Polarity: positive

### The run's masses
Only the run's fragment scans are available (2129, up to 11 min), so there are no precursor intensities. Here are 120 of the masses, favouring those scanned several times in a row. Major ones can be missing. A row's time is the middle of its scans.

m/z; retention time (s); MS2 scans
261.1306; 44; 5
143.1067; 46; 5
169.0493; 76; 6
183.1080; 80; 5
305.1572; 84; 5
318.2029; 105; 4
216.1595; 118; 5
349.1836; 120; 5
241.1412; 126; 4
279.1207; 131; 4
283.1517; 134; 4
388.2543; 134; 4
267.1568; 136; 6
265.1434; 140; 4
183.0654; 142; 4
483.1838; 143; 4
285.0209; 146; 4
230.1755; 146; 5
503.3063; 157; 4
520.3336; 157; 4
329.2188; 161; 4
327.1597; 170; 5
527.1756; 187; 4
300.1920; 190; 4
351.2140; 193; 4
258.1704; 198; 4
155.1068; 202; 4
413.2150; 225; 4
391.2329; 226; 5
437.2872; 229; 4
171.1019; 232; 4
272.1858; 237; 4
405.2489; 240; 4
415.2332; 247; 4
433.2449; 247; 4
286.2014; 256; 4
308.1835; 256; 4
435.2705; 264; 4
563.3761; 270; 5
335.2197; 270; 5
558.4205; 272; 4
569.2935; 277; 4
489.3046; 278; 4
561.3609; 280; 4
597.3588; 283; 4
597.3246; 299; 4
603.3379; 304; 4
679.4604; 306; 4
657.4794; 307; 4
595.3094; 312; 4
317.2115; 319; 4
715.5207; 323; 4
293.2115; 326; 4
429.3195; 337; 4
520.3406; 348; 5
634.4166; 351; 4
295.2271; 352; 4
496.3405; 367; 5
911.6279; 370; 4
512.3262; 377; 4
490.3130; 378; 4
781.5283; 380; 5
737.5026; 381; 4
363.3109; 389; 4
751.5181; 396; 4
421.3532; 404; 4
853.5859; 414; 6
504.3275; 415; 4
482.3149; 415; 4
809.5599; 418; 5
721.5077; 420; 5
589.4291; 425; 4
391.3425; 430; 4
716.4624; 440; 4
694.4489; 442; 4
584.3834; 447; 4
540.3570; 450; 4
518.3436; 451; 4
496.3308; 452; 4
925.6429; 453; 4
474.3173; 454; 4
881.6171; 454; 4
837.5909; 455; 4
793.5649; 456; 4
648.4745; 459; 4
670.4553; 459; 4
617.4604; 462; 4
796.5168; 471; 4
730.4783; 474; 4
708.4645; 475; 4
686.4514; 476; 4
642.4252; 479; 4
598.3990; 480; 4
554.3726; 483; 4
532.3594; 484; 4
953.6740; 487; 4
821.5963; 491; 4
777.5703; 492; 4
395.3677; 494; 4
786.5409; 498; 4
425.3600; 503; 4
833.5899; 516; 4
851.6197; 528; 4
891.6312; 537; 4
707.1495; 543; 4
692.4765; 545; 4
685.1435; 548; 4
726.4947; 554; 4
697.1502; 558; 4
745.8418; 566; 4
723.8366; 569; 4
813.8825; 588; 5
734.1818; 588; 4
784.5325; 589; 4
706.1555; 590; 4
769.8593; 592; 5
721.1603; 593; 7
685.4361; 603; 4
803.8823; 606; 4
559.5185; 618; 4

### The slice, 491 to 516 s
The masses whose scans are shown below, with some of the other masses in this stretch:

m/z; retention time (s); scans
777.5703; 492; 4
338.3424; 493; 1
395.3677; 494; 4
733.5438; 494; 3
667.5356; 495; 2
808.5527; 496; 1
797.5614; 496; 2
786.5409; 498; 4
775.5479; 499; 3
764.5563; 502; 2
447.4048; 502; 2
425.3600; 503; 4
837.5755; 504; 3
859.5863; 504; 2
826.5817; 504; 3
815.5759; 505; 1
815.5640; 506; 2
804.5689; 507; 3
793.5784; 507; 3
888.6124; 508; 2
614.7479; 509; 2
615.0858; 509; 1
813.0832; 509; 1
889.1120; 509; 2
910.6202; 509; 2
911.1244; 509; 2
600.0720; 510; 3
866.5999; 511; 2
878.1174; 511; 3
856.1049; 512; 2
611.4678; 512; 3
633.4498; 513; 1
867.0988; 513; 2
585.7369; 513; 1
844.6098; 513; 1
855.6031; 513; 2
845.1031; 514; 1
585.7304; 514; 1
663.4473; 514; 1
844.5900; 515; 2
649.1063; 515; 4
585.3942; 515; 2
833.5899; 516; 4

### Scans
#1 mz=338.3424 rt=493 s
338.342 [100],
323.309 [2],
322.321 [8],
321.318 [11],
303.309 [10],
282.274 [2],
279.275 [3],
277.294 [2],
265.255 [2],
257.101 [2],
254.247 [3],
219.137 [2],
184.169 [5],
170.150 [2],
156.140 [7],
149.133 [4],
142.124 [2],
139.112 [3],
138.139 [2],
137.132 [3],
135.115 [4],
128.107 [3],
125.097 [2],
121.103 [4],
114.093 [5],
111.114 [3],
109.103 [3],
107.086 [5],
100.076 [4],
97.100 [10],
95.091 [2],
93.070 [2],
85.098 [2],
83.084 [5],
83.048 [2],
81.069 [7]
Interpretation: The ion is C22H44NO+.

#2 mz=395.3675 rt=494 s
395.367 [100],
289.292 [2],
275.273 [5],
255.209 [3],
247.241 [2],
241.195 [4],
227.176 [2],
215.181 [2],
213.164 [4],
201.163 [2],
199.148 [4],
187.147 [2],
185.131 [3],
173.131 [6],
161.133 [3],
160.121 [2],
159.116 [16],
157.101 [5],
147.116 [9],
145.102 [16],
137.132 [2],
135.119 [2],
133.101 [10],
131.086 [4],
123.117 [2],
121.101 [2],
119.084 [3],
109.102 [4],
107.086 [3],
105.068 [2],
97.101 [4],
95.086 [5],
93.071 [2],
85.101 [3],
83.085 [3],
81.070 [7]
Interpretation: Best ion formula, uncertain: C29H47+. Estimated probability 0.88.
Ranked candidates: Ikshusterol, CCC(CCC(C)C1CCC2C3C(O)C=C4CC(O)CCC4(C)C3CCC12C)C(C)C as [M+H-2H2O]+, p=0.19 | Stigmast-4-ene-3,6-diol, CCC(CCC(C)C1CCC2C3CC(O)C4=CC(O)CCC4(C)C3CCC12C)C(C)C as [M+H-2H2O]+, p=0.04 | CCC(CCC(C)C1CCC2C3C=CC4=CC=CCC4(C)C3CCC12C)C(C)C as [M+H]+, p=0.04 | something else, p=0.73
Annotated peaks: 81.070 C6H9+ | 83.085 C6H11+ | 85.101 C6H13+ | 95.086 C7H11+ | 97.101 C7H13+ | 107.086 C8H11+ | 109.102 C8H13+ | 121.101 C9H13+ | 123.117 C9H15+ | 131.086 C10H11+ | 133.101 C10H13+ | 137.132 C10H17+ | 145.102 C11H13+ | 147.116 C11H15+ | 157.101 C12H13+ | 159.116 C12H15+ | 161.133 C12H17+ | 173.131 C13H17+ | 185.131 C14H17+ | 187.147 C14H19+ | 199.148 C15H19+ (C14H28 lost) | 201.163 C15H21+ (C14H26 lost) | 213.164 C16H21+ (C13H26 lost) | 241.195 C18H25+ (C11H22 lost) | 247.241 C18H31+ (C11H16 lost) | 255.209 C19H27+ (C10H20 lost) | 275.273 C20H35+ (C9H12 lost) | 395.367 C29H47+ precursor

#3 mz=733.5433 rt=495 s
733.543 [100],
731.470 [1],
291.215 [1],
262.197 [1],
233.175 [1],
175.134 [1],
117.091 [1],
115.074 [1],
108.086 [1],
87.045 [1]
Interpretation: The ion is C38H78NaO11+. Another ion of the same compound would help confirm this.

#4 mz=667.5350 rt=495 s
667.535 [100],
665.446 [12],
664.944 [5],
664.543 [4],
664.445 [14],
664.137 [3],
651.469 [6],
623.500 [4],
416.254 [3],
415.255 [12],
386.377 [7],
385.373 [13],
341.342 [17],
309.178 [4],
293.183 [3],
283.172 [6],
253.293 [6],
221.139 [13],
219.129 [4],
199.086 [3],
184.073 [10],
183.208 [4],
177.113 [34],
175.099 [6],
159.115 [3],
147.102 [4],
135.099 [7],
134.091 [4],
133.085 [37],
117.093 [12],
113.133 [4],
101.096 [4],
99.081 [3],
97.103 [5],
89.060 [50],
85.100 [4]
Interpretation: Ion C36H75O10+, likely [M+H]+ of C36H74O10; structure open. Estimated probability 0.78.
Ranked candidates for C36H74O10 [M+H]+: CCCCCCCCCCCCCCCCCCOCCOCCOCCOCCOCCOCCOCCOCCOCCO, p=0.40 | something else, p=0.60
Annotated peaks: 85.100 C6H13+ | 99.081 C6H11O+ | 101.096 C6H13O+ | 113.133 C8H17+ | 147.102 C7H15O3+ | 341.342 C22H45O2+ | 667.535 C36H75O10+ precursor

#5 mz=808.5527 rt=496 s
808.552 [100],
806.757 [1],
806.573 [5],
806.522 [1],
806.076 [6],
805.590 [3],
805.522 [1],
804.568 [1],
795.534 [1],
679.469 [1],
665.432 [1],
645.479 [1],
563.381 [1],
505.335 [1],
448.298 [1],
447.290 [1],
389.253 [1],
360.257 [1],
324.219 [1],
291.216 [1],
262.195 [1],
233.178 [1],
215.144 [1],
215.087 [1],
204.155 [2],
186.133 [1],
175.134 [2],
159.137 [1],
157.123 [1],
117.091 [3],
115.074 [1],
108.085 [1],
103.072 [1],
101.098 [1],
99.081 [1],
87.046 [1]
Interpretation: Fragments with one fitting formula: 157.123 C9H17O2+, 117.091 C6H13O2+, 99.081 C6H11O+.

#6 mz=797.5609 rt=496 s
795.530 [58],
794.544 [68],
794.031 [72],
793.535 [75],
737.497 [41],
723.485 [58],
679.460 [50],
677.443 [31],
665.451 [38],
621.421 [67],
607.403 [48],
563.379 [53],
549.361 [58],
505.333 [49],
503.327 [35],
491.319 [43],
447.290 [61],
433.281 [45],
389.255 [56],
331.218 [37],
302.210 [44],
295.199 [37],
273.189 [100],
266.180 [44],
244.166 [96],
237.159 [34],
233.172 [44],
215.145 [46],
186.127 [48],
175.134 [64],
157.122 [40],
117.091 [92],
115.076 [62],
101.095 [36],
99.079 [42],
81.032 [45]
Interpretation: Fragments with one fitting formula: 117.091 C6H13O2+, 115.076 C6H11O2+.

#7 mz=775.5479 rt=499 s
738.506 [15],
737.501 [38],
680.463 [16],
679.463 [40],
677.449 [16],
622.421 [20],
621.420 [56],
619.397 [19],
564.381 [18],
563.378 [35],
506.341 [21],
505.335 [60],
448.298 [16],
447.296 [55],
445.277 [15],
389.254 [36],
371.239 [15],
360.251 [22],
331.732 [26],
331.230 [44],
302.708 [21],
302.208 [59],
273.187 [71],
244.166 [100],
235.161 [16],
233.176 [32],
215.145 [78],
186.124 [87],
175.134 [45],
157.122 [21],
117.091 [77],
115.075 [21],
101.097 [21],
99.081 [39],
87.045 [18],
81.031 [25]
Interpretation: Fragments with one fitting formula: 117.091 C6H13O2+, 115.075 C6H11O2+, 101.097 C6H13O+, 99.081 C6H11O+.

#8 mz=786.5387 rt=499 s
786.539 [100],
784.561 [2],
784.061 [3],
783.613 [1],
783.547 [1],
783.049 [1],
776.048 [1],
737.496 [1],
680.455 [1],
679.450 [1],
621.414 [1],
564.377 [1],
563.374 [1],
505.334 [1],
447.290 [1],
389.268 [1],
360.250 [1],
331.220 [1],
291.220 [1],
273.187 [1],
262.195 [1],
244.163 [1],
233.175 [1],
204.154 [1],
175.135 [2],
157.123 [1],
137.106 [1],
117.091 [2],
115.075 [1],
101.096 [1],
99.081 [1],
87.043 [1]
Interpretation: Best ion formula, uncertain: C46H77NO7P+. This scan alone may not settle the call.

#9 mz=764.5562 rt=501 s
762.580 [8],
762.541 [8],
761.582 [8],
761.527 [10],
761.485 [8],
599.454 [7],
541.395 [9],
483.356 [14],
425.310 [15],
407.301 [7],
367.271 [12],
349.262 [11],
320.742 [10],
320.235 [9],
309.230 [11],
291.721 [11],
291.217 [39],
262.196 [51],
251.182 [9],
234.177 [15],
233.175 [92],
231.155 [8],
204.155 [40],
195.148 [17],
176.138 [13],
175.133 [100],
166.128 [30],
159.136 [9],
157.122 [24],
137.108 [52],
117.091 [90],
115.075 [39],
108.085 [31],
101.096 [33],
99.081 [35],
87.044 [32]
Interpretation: Tentatively the lipid PC O-36:6 (C44H78NO7P, [M+H]+). This scan alone may not settle the call. Estimated probability 0.62.
Annotated peaks: 87.044 C4H7O2+ | 99.081 C6H11O+ | 101.096 C6H13O+ | 115.075 C6H11O2+ | 117.091 C6H13O2+ | 157.122 C9H17O2+ | 175.133 C9H19O3+ | 233.175 C12H25O4+ | 309.230 C18H31NO3+• | 349.262 C21H35NO3+• | 367.271 C21H37NO4+•

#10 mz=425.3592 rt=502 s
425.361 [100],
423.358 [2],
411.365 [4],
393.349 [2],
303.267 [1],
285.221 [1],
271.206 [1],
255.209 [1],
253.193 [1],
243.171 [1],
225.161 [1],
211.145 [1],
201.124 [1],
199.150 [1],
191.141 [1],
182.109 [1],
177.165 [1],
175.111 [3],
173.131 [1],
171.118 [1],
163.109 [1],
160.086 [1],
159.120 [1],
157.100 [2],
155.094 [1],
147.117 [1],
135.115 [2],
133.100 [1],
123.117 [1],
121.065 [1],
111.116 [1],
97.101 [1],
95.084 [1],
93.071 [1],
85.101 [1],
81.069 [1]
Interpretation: Best ion formula, uncertain: C24H50NaO4+. Another ion of the same compound would help confirm this.

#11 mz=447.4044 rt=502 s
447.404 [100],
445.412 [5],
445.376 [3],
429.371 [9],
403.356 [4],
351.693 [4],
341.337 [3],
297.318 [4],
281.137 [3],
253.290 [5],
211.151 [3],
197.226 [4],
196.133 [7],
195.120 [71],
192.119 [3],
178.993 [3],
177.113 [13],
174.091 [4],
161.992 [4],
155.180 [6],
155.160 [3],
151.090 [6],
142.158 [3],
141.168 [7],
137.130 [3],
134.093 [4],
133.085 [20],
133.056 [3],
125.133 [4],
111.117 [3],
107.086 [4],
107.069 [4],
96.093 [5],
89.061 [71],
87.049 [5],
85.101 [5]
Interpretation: Best ion formula, uncertain: C26H55O5+. This scan alone may not settle the call.

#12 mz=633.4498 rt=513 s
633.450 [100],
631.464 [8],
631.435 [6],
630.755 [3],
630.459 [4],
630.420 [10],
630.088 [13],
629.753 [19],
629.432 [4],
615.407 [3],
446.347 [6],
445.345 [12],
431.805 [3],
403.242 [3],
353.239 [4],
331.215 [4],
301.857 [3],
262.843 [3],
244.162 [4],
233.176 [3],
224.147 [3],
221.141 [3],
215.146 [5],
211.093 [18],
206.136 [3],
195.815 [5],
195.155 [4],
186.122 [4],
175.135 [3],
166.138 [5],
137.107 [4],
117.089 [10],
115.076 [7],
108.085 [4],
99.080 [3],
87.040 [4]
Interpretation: Best ion formula, uncertain: C39H62NaO5+. Another ion of the same compound would help confirm this.

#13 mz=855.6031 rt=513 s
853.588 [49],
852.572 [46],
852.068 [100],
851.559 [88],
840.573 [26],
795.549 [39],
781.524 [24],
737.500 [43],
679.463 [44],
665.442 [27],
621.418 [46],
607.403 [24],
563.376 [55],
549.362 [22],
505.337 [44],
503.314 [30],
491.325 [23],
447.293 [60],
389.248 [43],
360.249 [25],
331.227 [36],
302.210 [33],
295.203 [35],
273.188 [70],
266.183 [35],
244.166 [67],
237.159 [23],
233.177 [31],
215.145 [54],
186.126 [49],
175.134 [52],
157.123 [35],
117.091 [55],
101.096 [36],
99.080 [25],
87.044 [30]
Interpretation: Fragments with one fitting formula: 101.096 C6H13O+, 87.044 C4H7O2+.

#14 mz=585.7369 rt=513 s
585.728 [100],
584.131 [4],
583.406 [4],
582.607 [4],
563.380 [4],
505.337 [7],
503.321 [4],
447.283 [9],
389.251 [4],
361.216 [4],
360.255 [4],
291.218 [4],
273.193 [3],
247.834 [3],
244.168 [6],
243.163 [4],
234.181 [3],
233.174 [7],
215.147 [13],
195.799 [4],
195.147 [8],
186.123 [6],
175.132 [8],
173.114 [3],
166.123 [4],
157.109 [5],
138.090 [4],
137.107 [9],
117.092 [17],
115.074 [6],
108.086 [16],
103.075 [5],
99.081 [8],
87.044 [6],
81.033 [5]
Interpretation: Fragments with one fitting formula: 166.123 C10H16NO+, 137.107 C8H13N2+, 99.081 C6H11O+, 87.044 C4H7O2+.

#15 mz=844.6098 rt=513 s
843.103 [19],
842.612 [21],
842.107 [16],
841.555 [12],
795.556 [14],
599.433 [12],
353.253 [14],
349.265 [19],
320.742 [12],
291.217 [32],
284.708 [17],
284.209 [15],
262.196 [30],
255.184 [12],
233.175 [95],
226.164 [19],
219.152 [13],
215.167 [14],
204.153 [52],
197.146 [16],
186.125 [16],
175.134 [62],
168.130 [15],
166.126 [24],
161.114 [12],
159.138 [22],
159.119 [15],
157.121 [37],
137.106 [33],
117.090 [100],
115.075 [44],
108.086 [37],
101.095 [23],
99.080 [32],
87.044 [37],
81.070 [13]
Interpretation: Fragments with one fitting formula: 159.138 C9H19O2+, 99.080 C6H11O+, 87.044 C4H7O2+, 81.070 C6H9+.

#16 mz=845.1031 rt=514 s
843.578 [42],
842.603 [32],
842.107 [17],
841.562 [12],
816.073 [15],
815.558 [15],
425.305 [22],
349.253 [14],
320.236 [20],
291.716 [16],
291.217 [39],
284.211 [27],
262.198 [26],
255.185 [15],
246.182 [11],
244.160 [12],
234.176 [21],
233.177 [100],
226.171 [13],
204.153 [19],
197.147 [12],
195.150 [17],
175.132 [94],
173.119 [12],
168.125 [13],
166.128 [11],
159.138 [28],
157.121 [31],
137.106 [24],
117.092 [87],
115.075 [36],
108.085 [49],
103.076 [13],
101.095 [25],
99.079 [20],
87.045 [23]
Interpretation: Fragments with one fitting formula: 159.138 C9H19O2+, 115.075 C6H11O2+, 103.076 C5H11O2+.

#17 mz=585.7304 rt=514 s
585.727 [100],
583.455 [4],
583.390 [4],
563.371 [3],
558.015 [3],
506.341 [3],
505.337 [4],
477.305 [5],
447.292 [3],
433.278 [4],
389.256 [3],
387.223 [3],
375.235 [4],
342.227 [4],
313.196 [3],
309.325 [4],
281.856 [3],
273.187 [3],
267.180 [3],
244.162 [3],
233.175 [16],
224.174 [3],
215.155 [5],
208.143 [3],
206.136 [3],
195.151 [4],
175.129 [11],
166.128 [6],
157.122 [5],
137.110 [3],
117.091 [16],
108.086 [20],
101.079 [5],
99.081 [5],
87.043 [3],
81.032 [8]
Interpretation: Fragments with one fitting formula: 157.122 C9H17O2+, 117.091 C6H13O2+.

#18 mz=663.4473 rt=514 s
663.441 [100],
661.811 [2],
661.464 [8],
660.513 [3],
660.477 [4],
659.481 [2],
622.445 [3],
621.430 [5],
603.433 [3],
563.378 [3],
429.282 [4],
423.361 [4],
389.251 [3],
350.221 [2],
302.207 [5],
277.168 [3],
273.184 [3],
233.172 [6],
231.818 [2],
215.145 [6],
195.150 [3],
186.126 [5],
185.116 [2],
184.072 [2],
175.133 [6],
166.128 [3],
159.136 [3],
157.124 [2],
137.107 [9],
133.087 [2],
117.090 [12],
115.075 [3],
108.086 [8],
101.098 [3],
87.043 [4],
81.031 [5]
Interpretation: Fragments with one fitting formula: 137.107 C8H13N2+, 115.075 C6H11O2+, 87.043 C4H7O2+.

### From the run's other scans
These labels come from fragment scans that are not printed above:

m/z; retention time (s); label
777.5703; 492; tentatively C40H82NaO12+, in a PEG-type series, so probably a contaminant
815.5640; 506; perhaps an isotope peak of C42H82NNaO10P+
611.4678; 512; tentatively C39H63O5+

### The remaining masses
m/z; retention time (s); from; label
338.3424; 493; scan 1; probably C22H44NO+
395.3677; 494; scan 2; tentatively C29H47+
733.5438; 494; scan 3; probably C38H78NaO11+, in a PEG-type series, so probably a contaminant
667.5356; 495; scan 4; probably C36H74O10 [M+H]+
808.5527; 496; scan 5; unlabelled
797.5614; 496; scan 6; unlabelled
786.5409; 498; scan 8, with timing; tentatively C46H77NO7P+, though it may just be [M+Na]+ of the molecule that gives 764.5563 (tentatively PC O-36:6)
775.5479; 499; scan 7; unlabelled
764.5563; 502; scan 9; tentatively PC O-36:6, C44H78NO7P [M+H]+
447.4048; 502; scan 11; tentatively C26H55O5+
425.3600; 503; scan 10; tentatively C24H50NaO4+
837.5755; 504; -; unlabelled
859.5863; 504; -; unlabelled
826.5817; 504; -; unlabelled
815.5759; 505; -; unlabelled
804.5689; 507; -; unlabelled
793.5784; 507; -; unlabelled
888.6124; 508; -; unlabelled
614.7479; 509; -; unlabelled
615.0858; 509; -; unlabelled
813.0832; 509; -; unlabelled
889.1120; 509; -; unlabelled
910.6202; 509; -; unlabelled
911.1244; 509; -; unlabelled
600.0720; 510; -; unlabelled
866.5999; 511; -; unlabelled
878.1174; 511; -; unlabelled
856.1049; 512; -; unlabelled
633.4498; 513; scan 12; tentatively C39H62NaO5+
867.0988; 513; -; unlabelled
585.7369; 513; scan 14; unlabelled
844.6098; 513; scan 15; unlabelled
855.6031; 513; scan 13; unlabelled
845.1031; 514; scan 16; unlabelled
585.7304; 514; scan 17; unlabelled
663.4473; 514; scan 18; unlabelled
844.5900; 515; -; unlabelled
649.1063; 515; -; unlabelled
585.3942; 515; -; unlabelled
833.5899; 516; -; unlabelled